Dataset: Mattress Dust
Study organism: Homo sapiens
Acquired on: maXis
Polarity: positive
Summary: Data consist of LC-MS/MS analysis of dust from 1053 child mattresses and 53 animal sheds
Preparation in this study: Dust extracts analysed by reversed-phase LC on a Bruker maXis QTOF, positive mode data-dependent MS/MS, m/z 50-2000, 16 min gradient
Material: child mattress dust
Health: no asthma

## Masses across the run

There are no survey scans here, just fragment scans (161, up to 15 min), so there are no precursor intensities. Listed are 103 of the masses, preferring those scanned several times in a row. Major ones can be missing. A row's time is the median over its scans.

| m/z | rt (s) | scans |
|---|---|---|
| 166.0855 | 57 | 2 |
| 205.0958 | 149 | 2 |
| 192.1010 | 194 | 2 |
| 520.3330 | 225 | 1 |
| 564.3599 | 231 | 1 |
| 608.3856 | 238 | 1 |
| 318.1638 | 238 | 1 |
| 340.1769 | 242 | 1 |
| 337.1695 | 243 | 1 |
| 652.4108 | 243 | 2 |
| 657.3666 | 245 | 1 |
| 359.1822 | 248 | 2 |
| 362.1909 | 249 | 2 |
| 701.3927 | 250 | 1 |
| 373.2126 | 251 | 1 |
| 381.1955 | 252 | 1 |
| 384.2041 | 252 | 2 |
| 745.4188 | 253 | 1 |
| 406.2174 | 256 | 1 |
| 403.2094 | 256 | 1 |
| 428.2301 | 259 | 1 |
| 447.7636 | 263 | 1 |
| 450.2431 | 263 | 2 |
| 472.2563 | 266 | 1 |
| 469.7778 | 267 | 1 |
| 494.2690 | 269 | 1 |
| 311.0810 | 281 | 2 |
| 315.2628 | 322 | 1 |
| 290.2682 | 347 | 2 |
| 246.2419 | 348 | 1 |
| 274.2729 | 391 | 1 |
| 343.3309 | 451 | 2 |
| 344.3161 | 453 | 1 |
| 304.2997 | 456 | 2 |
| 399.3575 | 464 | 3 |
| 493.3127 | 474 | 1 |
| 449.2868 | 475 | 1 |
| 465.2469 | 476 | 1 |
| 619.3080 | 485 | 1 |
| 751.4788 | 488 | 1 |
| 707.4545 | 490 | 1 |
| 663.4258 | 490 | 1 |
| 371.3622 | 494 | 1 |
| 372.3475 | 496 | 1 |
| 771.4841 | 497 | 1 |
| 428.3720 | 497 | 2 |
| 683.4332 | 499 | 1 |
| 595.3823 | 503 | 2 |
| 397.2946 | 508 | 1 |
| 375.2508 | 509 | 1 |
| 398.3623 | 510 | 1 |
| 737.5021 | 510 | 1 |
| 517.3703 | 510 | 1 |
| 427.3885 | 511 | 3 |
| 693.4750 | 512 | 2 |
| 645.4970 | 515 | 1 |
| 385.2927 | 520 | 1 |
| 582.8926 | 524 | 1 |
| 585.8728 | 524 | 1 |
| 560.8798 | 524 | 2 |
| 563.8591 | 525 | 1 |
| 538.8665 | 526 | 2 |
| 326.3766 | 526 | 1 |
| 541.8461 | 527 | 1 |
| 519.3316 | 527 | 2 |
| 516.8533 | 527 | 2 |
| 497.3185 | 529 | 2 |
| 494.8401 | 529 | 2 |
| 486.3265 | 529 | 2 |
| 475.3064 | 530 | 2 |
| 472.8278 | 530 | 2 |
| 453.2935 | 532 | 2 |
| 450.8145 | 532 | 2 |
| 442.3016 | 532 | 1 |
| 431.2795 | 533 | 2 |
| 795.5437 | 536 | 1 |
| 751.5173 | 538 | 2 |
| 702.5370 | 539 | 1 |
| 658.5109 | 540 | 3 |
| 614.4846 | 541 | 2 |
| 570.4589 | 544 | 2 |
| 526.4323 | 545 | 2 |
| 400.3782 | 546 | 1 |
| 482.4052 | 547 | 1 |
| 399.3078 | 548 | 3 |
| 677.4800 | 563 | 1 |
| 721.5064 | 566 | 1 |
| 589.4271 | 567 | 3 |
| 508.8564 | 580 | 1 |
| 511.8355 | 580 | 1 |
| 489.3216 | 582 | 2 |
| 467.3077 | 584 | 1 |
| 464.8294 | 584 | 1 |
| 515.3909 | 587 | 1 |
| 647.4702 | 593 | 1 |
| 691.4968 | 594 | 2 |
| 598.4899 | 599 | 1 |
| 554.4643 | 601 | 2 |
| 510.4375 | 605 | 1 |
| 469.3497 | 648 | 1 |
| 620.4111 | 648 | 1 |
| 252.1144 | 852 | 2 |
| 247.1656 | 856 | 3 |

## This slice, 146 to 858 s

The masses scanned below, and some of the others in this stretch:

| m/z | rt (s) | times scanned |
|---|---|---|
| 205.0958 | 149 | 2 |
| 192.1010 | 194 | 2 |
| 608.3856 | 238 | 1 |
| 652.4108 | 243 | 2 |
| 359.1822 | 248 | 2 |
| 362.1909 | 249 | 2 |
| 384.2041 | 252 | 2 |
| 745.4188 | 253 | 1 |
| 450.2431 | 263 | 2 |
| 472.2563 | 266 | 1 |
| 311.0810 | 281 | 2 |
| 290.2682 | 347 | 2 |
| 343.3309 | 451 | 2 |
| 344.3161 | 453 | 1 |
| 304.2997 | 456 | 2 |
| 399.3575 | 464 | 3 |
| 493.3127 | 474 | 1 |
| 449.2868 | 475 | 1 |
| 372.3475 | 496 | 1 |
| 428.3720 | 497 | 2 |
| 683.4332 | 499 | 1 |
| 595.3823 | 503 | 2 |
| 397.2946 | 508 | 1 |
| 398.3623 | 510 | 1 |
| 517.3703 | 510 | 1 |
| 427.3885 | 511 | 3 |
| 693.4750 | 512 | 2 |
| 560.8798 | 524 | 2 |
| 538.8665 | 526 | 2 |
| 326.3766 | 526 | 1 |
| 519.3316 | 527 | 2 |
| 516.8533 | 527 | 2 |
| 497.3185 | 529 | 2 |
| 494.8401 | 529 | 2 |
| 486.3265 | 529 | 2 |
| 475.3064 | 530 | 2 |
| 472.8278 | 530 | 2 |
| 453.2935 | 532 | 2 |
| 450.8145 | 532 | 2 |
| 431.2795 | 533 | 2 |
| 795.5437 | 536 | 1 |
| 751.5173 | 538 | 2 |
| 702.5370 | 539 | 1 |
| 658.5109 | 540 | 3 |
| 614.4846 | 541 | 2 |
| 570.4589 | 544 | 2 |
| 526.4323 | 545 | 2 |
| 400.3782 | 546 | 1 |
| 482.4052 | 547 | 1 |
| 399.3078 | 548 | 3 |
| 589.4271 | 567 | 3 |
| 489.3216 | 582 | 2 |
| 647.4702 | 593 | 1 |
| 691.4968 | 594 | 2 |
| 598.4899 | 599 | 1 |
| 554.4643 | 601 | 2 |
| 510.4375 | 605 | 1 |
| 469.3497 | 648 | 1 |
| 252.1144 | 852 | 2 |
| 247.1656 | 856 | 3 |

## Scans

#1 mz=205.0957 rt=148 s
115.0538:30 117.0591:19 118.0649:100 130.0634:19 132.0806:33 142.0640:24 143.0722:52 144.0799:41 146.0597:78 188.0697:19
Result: Tryptophan, C11H12N2O2, [M+H]+, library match (level 2). SMILES NC(Cc1c[nH]c2ccccc12)C(=O)O.
Peaks:
  188.0697: C11H10NO2+ (loss of NH3)
  146.0597: C9H8NO+ (loss of C2H5NO)
  144.0799: C10H10N+ (loss of CH3NO2)
  142.0640: C10H8N+ (loss of CH5NO2)
  132.0806: C9H10N+ (loss of C2H3NO2)
  130.0634: C9H8N+ indolylmethyl (quinolinium)
  118.0649: C8H8N+ (loss of C3H5NO2)
  115.0538: C9H7+ (loss of C2H6N2O2)

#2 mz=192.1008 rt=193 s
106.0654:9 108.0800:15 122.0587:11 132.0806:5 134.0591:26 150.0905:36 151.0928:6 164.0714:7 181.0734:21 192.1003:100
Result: The ion is C11H14NO2+. Estimated probability 1.00. Likely class: Pyridines and derivatives.
Peaks:
  192.1003: C11H14NO2+ (precursor)
  164.0714: C9H10NO2+ (loss of C2H4)
  150.0905: C9H12NO+ (loss of C2H2O)
  134.0591: C8H8NO+ (loss of C3H6O)
  132.0806: C9H10N+ (loss of C2H4O2)
  122.0587: C7H8NO+ (loss of C4H6O)
  108.0800: C7H10N+ (loss of C4H4O2)
  106.0654: C7H8N+ (loss of C4H6O2)

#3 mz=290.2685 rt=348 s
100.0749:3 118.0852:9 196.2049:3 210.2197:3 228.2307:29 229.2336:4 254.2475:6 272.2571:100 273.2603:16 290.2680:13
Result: Tentative composition C16H36NO3+. Estimated probability 0.78.
Peaks:
  290.2680: C16H36NO3+ (precursor)
  272.2571: C16H34NO2+ (loss of H2O)
  254.2475: C16H32NO+ (loss of 2 H2O)
  228.2307: C14H30NO+ (loss of C2H6O2)
  118.0852: C5H12NO2+ (loss of C11H24O)

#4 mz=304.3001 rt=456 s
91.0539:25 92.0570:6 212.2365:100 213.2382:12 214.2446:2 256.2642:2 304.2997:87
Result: [M]+ of C21H38N: Benzododecinium, CCCCCCCCCCCC[N+](C)(C)Cc1ccccc1, or an isomer much like it. Estimated probability 0.97.
Peaks:
  304.2997: C21H38N+ (precursor)
  212.2365: C14H30N+ (loss of C7H8)
  91.0539: C7H7+

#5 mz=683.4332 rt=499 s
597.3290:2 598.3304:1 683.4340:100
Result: [M+H]+ of C37H62O11; best candidate, uncertain: Dereplicator Identification - 26-deoxylaidlomycin, CCC(=O)OC(C(C)C(=O)O)C(C)C1OC2(CCC(C)(C3CCC(C)(C4OC(C5OC(C)(O)C(C)CC5C)CC4C)O3)O2)CC(O)C1C. This scan alone may not settle the call. Estimated probability 0.59.
Peaks:
  683.4340: C37H63O11+ (precursor)
  597.3290: C31H49O11+ (loss of C6H14)
Candidates for C37H62O11 [M+H]+, with the chance of each:
  Dereplicator Identification - 26-deoxylaidlomycin, CCC(=O)OC(C(C)C(=O)O)C(C)C1OC2(CCC(C)(C3CCC(C)(C4OC(C5OC(C)(O)C(C)CC5C)CC4C)O3)O2)CC(O)C1C, p=0.59
  CCC(=O)OC(C(C)C(=O)O)C(C)C1OC2(CCC1C)CCC(C)(C1CCC(C)(C3OC(C4OC(O)(CO)C(C)CC4C)CC3C)O1)O2 (in silico), p=0.03
  none of these, p=0.38

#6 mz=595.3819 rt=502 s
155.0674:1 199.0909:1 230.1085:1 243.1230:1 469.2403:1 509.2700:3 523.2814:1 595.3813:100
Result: Tentative composition C33H55O9+. Estimated probability 0.84.
Peaks:
  595.3813: C33H55O9+ (precursor)
  509.2700: C27H41O9+ (loss of C6H14)
  469.2403: C24H37O9+ (loss of C9H18)
  243.1230: C12H19O5+

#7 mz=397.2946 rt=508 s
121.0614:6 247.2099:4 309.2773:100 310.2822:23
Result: Tentative composition C23H41O5+. Another ion of the same compound would help confirm this. Estimated probability 0.75.
Peaks:
  309.2773: C20H37O2+ (loss of C3H4O3)

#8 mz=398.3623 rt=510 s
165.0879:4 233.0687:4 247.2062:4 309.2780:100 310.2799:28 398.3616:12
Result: Tentatively CCCCCCCCC=CCCCCCCCC(=O)OCC[N+](C)(C)CCO or a related isomer (C24H48NO3, [M]+). Estimated probability 0.58.
Peaks:
  398.3616: C24H48NO3+ (precursor)
  309.2780: C20H37O2+ (loss of C4H11NO)

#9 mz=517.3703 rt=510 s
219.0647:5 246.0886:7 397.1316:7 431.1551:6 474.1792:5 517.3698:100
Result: Tentative composition C26H54NaO8+. Another ion of the same compound would help confirm this.

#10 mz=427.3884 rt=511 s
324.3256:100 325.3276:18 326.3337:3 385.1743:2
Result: Tentatively carboxymethyl-dimethyl-[3-(octadecanoylamino)propyl]azanium, CCCCCCCCCCCCCCCCCC(=O)NCCC[N+](C)(C)CC(=O)[O-] or a related isomer (C25H50N2O3, [M+H]+). Estimated probability 0.69.
Peaks:
  324.3256: C21H42NO+ (loss of C4H9NO2)

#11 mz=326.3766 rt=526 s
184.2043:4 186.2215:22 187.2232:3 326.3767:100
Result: [M]+ of C22H48N: Didecyl-dimethylammonium, CCCCCCCCCC[N+](C)(C)CCCCCCCCCC, or an isomer much like it. Estimated probability 0.96.
Peaks:
  326.3767: C22H48N+ (precursor)
  186.2215: C12H28N+ (loss of C10H20)
  184.2043: C12H26N+ (loss of C10H22)

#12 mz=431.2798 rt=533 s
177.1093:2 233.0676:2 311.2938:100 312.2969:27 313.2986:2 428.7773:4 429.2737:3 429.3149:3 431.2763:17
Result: The ion is C26H39O5+. This scan alone may not settle the call.

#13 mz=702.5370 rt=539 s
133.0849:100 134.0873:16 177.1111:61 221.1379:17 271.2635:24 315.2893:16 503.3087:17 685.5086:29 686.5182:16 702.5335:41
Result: C35H76NO12+; most likely C35H72O12 as [M+NH4]+. No structure assigned. Estimated probability 0.80.
Peaks:
  702.5335: C35H76NO12+ (precursor)
  685.5086: C35H73O12+ (loss of NH3)
  503.3087: C22H47O12+ (loss of C13H29N)
  315.2893: C19H39O3+
  271.2635: C17H35O2+
  221.1379: C10H21O5+
  133.0849: C6H13O3+
Candidates for C35H72O12 [M+NH4]+, with the chance of each:
  CCCCCCCCCCCCCOCCOCCOCCOCCOCCOCCOCCOCCOCCOCCOCCO, p=0.32
  CC(C)CCCCCCCCCCOCCOCCOCCOCCOCCOCCOCCOCCOCCOCCOCCO, p=0.04
  none of these, p=0.64

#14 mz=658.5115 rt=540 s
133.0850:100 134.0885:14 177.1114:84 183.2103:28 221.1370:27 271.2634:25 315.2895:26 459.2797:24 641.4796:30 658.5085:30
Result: Tentatively C13-Alcohol-10-ethoxylate, CCCCCCCCCCCCCOCCOCCOCCOCCOCCOCCOCCOCCOCCOCCO or a related isomer (C33H68O11, [M+NH4]+). Estimated probability 0.52.
Peaks:
  658.5085: C33H72NO11+ (precursor)
  641.4796: C33H69O11+ (loss of NH3)
  459.2797: C20H43O11+ (loss of C13H29N)
  315.2895: C19H39O3+
  271.2634: C17H35O2+
  221.1370: C10H21O5+
  183.2103: C13H27+
  133.0850: C6H13O3+
Candidates for C33H68O11 [M+NH4]+, with the chance of each:
  C13-Alcohol-10-ethoxylate, CCCCCCCCCCCCCOCCOCCOCCOCCOCCOCCOCCOCCOCCOCCO, p=0.41
  CC(C)CCCCCCCCCCOCCOCCOCCOCCOCCOCCOCCOCCOCCOCCO, p=0.04
  none of these, p=0.55

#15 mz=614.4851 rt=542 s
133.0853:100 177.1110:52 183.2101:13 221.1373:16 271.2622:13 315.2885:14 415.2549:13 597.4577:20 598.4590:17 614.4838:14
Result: Tentatively CCCCCCCCCCCCCOCCOCCOCCOCCOCCOCCOCCOCCOCCO or a related isomer (C31H64O10, [M+NH4]+). Estimated probability 0.51.
Peaks:
  614.4838: C31H68NO10+ (precursor)
  598.4590: C30H64NO10+ (loss of CH4)
  597.4577: C31H65O10+ (loss of NH3)
  415.2549: C18H39O10+ (loss of C13H29N)
  315.2885: C19H39O3+
  271.2622: C17H35O2+
  221.1373: C10H21O5+
  183.2101: C13H27+
  133.0853: C6H13O3+
Candidates for C31H64O10 [M+NH4]+, with the chance of each:
  CCCCCCCCCCCCCOCCOCCOCCOCCOCCOCCOCCOCCOCCO, p=0.37
  CC(C)CCCCCCCCCCOCCOCCOCCOCCOCCOCCOCCOCCOCCO, p=0.06
  CCCCCCCCCCC(C)COCCOCCOCCOCCOCCOCCOCCOCCOCCO, p=0.04
  none of these, p=0.53

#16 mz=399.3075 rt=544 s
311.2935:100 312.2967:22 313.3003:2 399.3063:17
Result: Tentatively 2-[2-[2-(2-tridecan-7-yloxyethoxy)ethoxy]ethoxy]ethanol, CCCCCCC(CCCCCC)OCCOCCOCCOCCO or a related isomer (C21H44O5, [M+Na]+). Another ion of the same compound would help confirm this. Estimated probability 0.52.
Peaks:
  399.3063: C21H44NaO5+ (precursor)
  311.2935: C20H39O2+

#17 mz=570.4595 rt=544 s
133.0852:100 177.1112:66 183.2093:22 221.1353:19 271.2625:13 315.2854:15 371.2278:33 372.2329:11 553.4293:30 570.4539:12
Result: C29H64NO9+; most likely C29H60O9 as [M+NH4]+. No structure assigned. Estimated probability 1.00.
Peaks:
  570.4539: C29H64NO9+ (precursor)
  553.4293: C29H61O9+ (loss of NH3)
  371.2278: C16H35O9+ (loss of C13H29N)
  271.2625: C17H35O2+
  183.2093: C13H27+
  133.0852: C6H13O3+
Candidates for C29H60O9 [M+NH4]+, with the chance of each:
  CCCCCCCCCCCCCOCCOCCOCCOCCOCCOCCOCCOCCO, p=0.28
  CC(C)CCCCCCCCCCOCCOCCOCCOCCOCCOCCOCCOCCO, p=0.10
  none of these, p=0.62

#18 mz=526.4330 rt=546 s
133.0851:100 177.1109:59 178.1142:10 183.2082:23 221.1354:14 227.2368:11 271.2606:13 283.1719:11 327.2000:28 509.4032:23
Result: C27H60NO8+; most likely C27H56O8 as [M+NH4]+. No structure assigned. Estimated probability 1.00. Likely class: Organooxygen compounds.
Peaks:
  509.4032: C27H57O8+ (loss of NH3)
  327.2000: C14H31O8+ (loss of C13H29N)
  271.2606: C17H35O2+
  227.2368: C15H31O+
Candidates for C27H56O8 [M+NH4]+, with the chance of each:
  CCCCCCCCCCCCCOCCOCCOCCOCCOCCOCCOCCO, p=0.23
  CC(C)CCCCCCCCCCOCCOCCOCCOCCOCCOCCOCCO, p=0.15
  none of these, p=0.62

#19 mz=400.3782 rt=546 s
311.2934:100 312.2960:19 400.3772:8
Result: Tentatively 2-hydroxyethyl-dimethyl-(2-octadecanoyloxyethyl)azanium, CCCCCCCCCCCCCCCCCC(=O)OCC[N+](C)(C)CCO or a related isomer (C24H50NO3, [M]+). Estimated probability 0.59.
Peaks:
  400.3772: C24H50NO3+ (precursor)
  311.2934: C20H39O2+ (loss of C4H11NO)

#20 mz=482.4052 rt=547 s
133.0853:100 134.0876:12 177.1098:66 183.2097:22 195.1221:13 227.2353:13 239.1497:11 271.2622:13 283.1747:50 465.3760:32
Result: C25H56NO7+; most likely C25H52O7 as [M+NH4]+. No structure assigned. This scan alone may not settle the call. Estimated probability 0.92.
Peaks:
  465.3760: C25H53O7+ (loss of NH3)
  283.1747: C12H27O7+ (loss of C13H29N)
  239.1497: C10H23O6+
  227.2353: C15H31O+
  195.1221: C8H19O5+
  183.2097: C13H27+
Candidates for C25H52O7 [M+NH4]+, with the chance of each:
  CCCCCCCCCCCCCOCCOCCOCCOCCOCCOCCO, p=0.16
  CC(C)CCCCCCCCCCOCCOCCOCCOCCOCCOCCO, p=0.12
  none of these, p=0.72

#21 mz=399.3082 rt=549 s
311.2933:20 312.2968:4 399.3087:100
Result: Tentatively 2-[2-[2-(2-tridecan-7-yloxyethoxy)ethoxy]ethoxy]ethanol, CCCCCCC(CCCCCC)OCCOCCOCCOCCO or a related isomer (C21H44O5, [M+Na]+). Estimated probability 0.52. Likely class: Organooxygen compounds. Another ion of the same compound would help confirm this.
Peaks:
  399.3087: C21H44NaO5+ (precursor)
  311.2933: C20H39O2+

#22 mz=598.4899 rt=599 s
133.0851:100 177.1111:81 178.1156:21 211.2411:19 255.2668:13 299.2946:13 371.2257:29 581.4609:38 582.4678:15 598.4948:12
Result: Tentatively CCCCCCCCCCCCCCCOCCOCCOCCOCCOCCOCCOCCOCCO or a related isomer (C31H64O9, [M+NH4]+). Estimated probability 0.51. Likely class: Organooxygen compounds.
Peaks:
  598.4948: C31H68NO9+ (precursor)
  581.4609: C31H65O9+ (loss of NH3)
  371.2257: C16H35O9+
  299.2946: C19H39O2+
  255.2668: C17H35O+
  211.2411: C15H31+
Candidates for C31H64O9 [M+NH4]+, with the chance of each:
  CCCCCCCCCCCCCCCOCCOCCOCCOCCOCCOCCOCCOCCO, p=0.41
  none of these, p=0.59

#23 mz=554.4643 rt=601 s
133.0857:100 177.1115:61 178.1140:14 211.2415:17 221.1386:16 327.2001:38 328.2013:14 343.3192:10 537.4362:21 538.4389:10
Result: Tentatively CCCCCCCCCCCCCCCOCCOCCOCCOCCOCCOCCOCCO or a related isomer (C29H60O8, [M+NH4]+). Estimated probability 0.54.
Peaks:
  537.4362: C29H61O8+ (loss of NH3)
  327.2001: C14H31O8+
  211.2415: C15H31+

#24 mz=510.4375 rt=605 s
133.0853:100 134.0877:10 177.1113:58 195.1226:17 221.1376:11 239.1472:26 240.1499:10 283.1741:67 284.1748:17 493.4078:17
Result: C27H60NO7+; most likely C27H56O7 as [M+NH4]+. No structure assigned. Estimated probability 0.95. Likely class: Organooxygen compounds.
Peaks:
  493.4078: C27H57O7+ (loss of NH3)
  283.1741: C12H27O7+
  239.1472: C10H23O6+
  195.1226: C8H19O5+
Candidates for C27H56O7 [M+NH4]+, with the chance of each:
  CCCCCCCCCCCCCCCOCCOCCOCCOCCOCCOCCO, p=0.45
  none of these, p=0.55

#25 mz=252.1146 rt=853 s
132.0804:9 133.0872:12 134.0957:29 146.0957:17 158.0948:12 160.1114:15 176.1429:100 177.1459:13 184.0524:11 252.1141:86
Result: Mass differences fit C5H8 to 184.0524. Formula candidates: C14H19ClNO+ 0.46. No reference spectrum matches.

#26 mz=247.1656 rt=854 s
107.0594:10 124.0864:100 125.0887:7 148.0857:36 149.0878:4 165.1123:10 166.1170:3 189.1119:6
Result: Tentative composition C12H19N6+. Estimated probability 0.74.
Peaks:
  189.1119: C10H13N4+ (loss of C2H6N2)
  165.1123: C8H13N4+ (loss of C4H6N2)
  148.0857: C8H10N3+ (loss of C4H9N3)
  124.0864: C6H10N3+ (loss of C6H9N3)
  107.0594: C6H7N2+ (loss of C6H12N4)

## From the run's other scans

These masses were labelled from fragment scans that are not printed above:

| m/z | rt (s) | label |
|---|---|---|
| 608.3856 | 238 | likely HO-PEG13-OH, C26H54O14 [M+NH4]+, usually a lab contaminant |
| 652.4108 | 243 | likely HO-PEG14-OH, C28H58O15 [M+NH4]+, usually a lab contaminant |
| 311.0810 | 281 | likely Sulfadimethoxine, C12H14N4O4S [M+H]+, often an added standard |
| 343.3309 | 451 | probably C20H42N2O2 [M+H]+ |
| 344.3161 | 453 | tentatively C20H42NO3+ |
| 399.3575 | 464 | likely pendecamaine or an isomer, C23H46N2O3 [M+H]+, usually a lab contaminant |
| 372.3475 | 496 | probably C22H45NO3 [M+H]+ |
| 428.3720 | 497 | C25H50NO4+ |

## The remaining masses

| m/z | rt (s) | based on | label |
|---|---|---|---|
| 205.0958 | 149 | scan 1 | putatively Tryptophan, C11H12N2O2 [M+H]+ |
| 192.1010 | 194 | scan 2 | C11H14NO2+ |
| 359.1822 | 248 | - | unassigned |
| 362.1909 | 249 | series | likely an ethoxylated polymer, in a series 44.026 Da apart in neutral mass |
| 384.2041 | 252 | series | likely an ethoxylated polymer, in a series 44.026 Da apart in neutral mass |
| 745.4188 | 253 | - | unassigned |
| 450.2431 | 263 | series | likely an ethoxylated polymer, in a series 44.026 Da apart in neutral mass |
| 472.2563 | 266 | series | likely an ethoxylated polymer, in a series 44.026 Da apart in neutral mass |
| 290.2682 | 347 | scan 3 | tentatively C16H36NO3+ |
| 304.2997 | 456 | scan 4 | Benzododecinium or an isomer, C21H38N [M]+, usually a lab contaminant |
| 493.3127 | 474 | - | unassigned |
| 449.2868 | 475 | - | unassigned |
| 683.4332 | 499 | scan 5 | tentatively Dereplicator Identification - 26-deoxylaidlomycin, C37H62O11 [M+H]+ |
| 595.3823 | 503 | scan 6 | tentatively C33H55O9+ |
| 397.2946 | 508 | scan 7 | tentatively C23H41O5+ |
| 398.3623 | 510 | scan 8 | tentatively CCCCCCCCC=CCCCCCCCC(=O)OCC[N+](C)(C)CCO or an isomer, C24H48NO3 [M]+, usually a lab contaminant |
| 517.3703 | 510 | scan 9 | tentatively C26H54NaO8+ |
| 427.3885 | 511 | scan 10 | tentatively carboxymethyl-dimethyl-[3-(octadecanoylamino)propyl]azanium or an isomer, C25H50N2O3 [M+H]+, usually a lab contaminant |
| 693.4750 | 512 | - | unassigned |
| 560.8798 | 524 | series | likely an ethoxylated polymer, in a series 44.026 Da apart in neutral mass |
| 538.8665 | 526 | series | likely an ethoxylated polymer, in a series 44.026 Da apart in neutral mass |
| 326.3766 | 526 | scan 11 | Didecyl-dimethylammonium or an isomer, C22H48N [M]+, usually a lab contaminant |
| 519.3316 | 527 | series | likely an ethoxylated polymer, in a series 44.026 Da apart in neutral mass |
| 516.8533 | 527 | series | likely an ethoxylated polymer, in a series 44.026 Da apart in neutral mass |
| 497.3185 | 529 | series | likely an ethoxylated polymer, in a series 44.026 Da apart in neutral mass |
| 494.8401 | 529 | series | likely an ethoxylated polymer, in a series 44.026 Da apart in neutral mass |
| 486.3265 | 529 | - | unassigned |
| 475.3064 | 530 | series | likely an ethoxylated polymer, in a series 44.026 Da apart in neutral mass |
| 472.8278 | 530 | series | likely an ethoxylated polymer, in a series 44.026 Da apart in neutral mass |
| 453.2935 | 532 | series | likely an ethoxylated polymer, in a series 44.026 Da apart in neutral mass |
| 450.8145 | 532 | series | likely an ethoxylated polymer, in a series 44.026 Da apart in neutral mass |
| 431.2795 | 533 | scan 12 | probably C26H39O5+, in a PEG-type series, so probably a contaminant |
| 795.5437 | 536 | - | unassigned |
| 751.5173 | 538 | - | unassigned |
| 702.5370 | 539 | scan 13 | probably C35H72O12 [M+NH4]+, in a PEG-type series, so probably a contaminant |
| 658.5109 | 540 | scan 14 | tentatively C13-Alcohol-10-ethoxylate or an isomer, C33H68O11 [M+NH4]+, usually a lab contaminant |
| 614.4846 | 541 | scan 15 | tentatively CCCCCCCCCCCCCOCCOCCOCCOCCOCCOCCOCCOCCOCCO or an isomer, C31H64O10 [M+NH4]+, usually a lab contaminant |
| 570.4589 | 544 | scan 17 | probably C29H60O9 [M+NH4]+, in a PEG-type series, so probably a contaminant |
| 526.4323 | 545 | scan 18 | probably C27H56O8 [M+NH4]+, in a PEG-type series, so probably a contaminant |
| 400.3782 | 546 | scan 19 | tentatively 2-hydroxyethyl-dimethyl-(2-octadecanoyloxyethyl)azanium or an isomer, C24H50NO3 [M]+, usually a lab contaminant |
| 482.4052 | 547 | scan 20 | probably C25H52O7 [M+NH4]+, in a PEG-type series, so probably a contaminant |
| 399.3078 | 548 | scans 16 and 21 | tentatively 2-[2-[2-(2-tridecan-7-yloxyethoxy)ethoxy]ethoxy]ethanol or an isomer, C21H44O5 [M+Na]+, usually a lab contaminant |
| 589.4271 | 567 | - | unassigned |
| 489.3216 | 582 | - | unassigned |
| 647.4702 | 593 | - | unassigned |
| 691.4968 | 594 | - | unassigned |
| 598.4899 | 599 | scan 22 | tentatively CCCCCCCCCCCCCCCOCCOCCOCCOCCOCCOCCOCCOCCO or an isomer, C31H64O9 [M+NH4]+, usually a lab contaminant |
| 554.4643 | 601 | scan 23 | tentatively CCCCCCCCCCCCCCCOCCOCCOCCOCCOCCOCCOCCO or an isomer, C29H60O8 [M+NH4]+, usually a lab contaminant |
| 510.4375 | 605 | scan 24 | probably C27H56O7 [M+NH4]+ |
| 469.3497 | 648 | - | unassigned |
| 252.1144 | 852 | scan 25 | unassigned |
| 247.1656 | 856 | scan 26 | tentatively C12H19N6+ |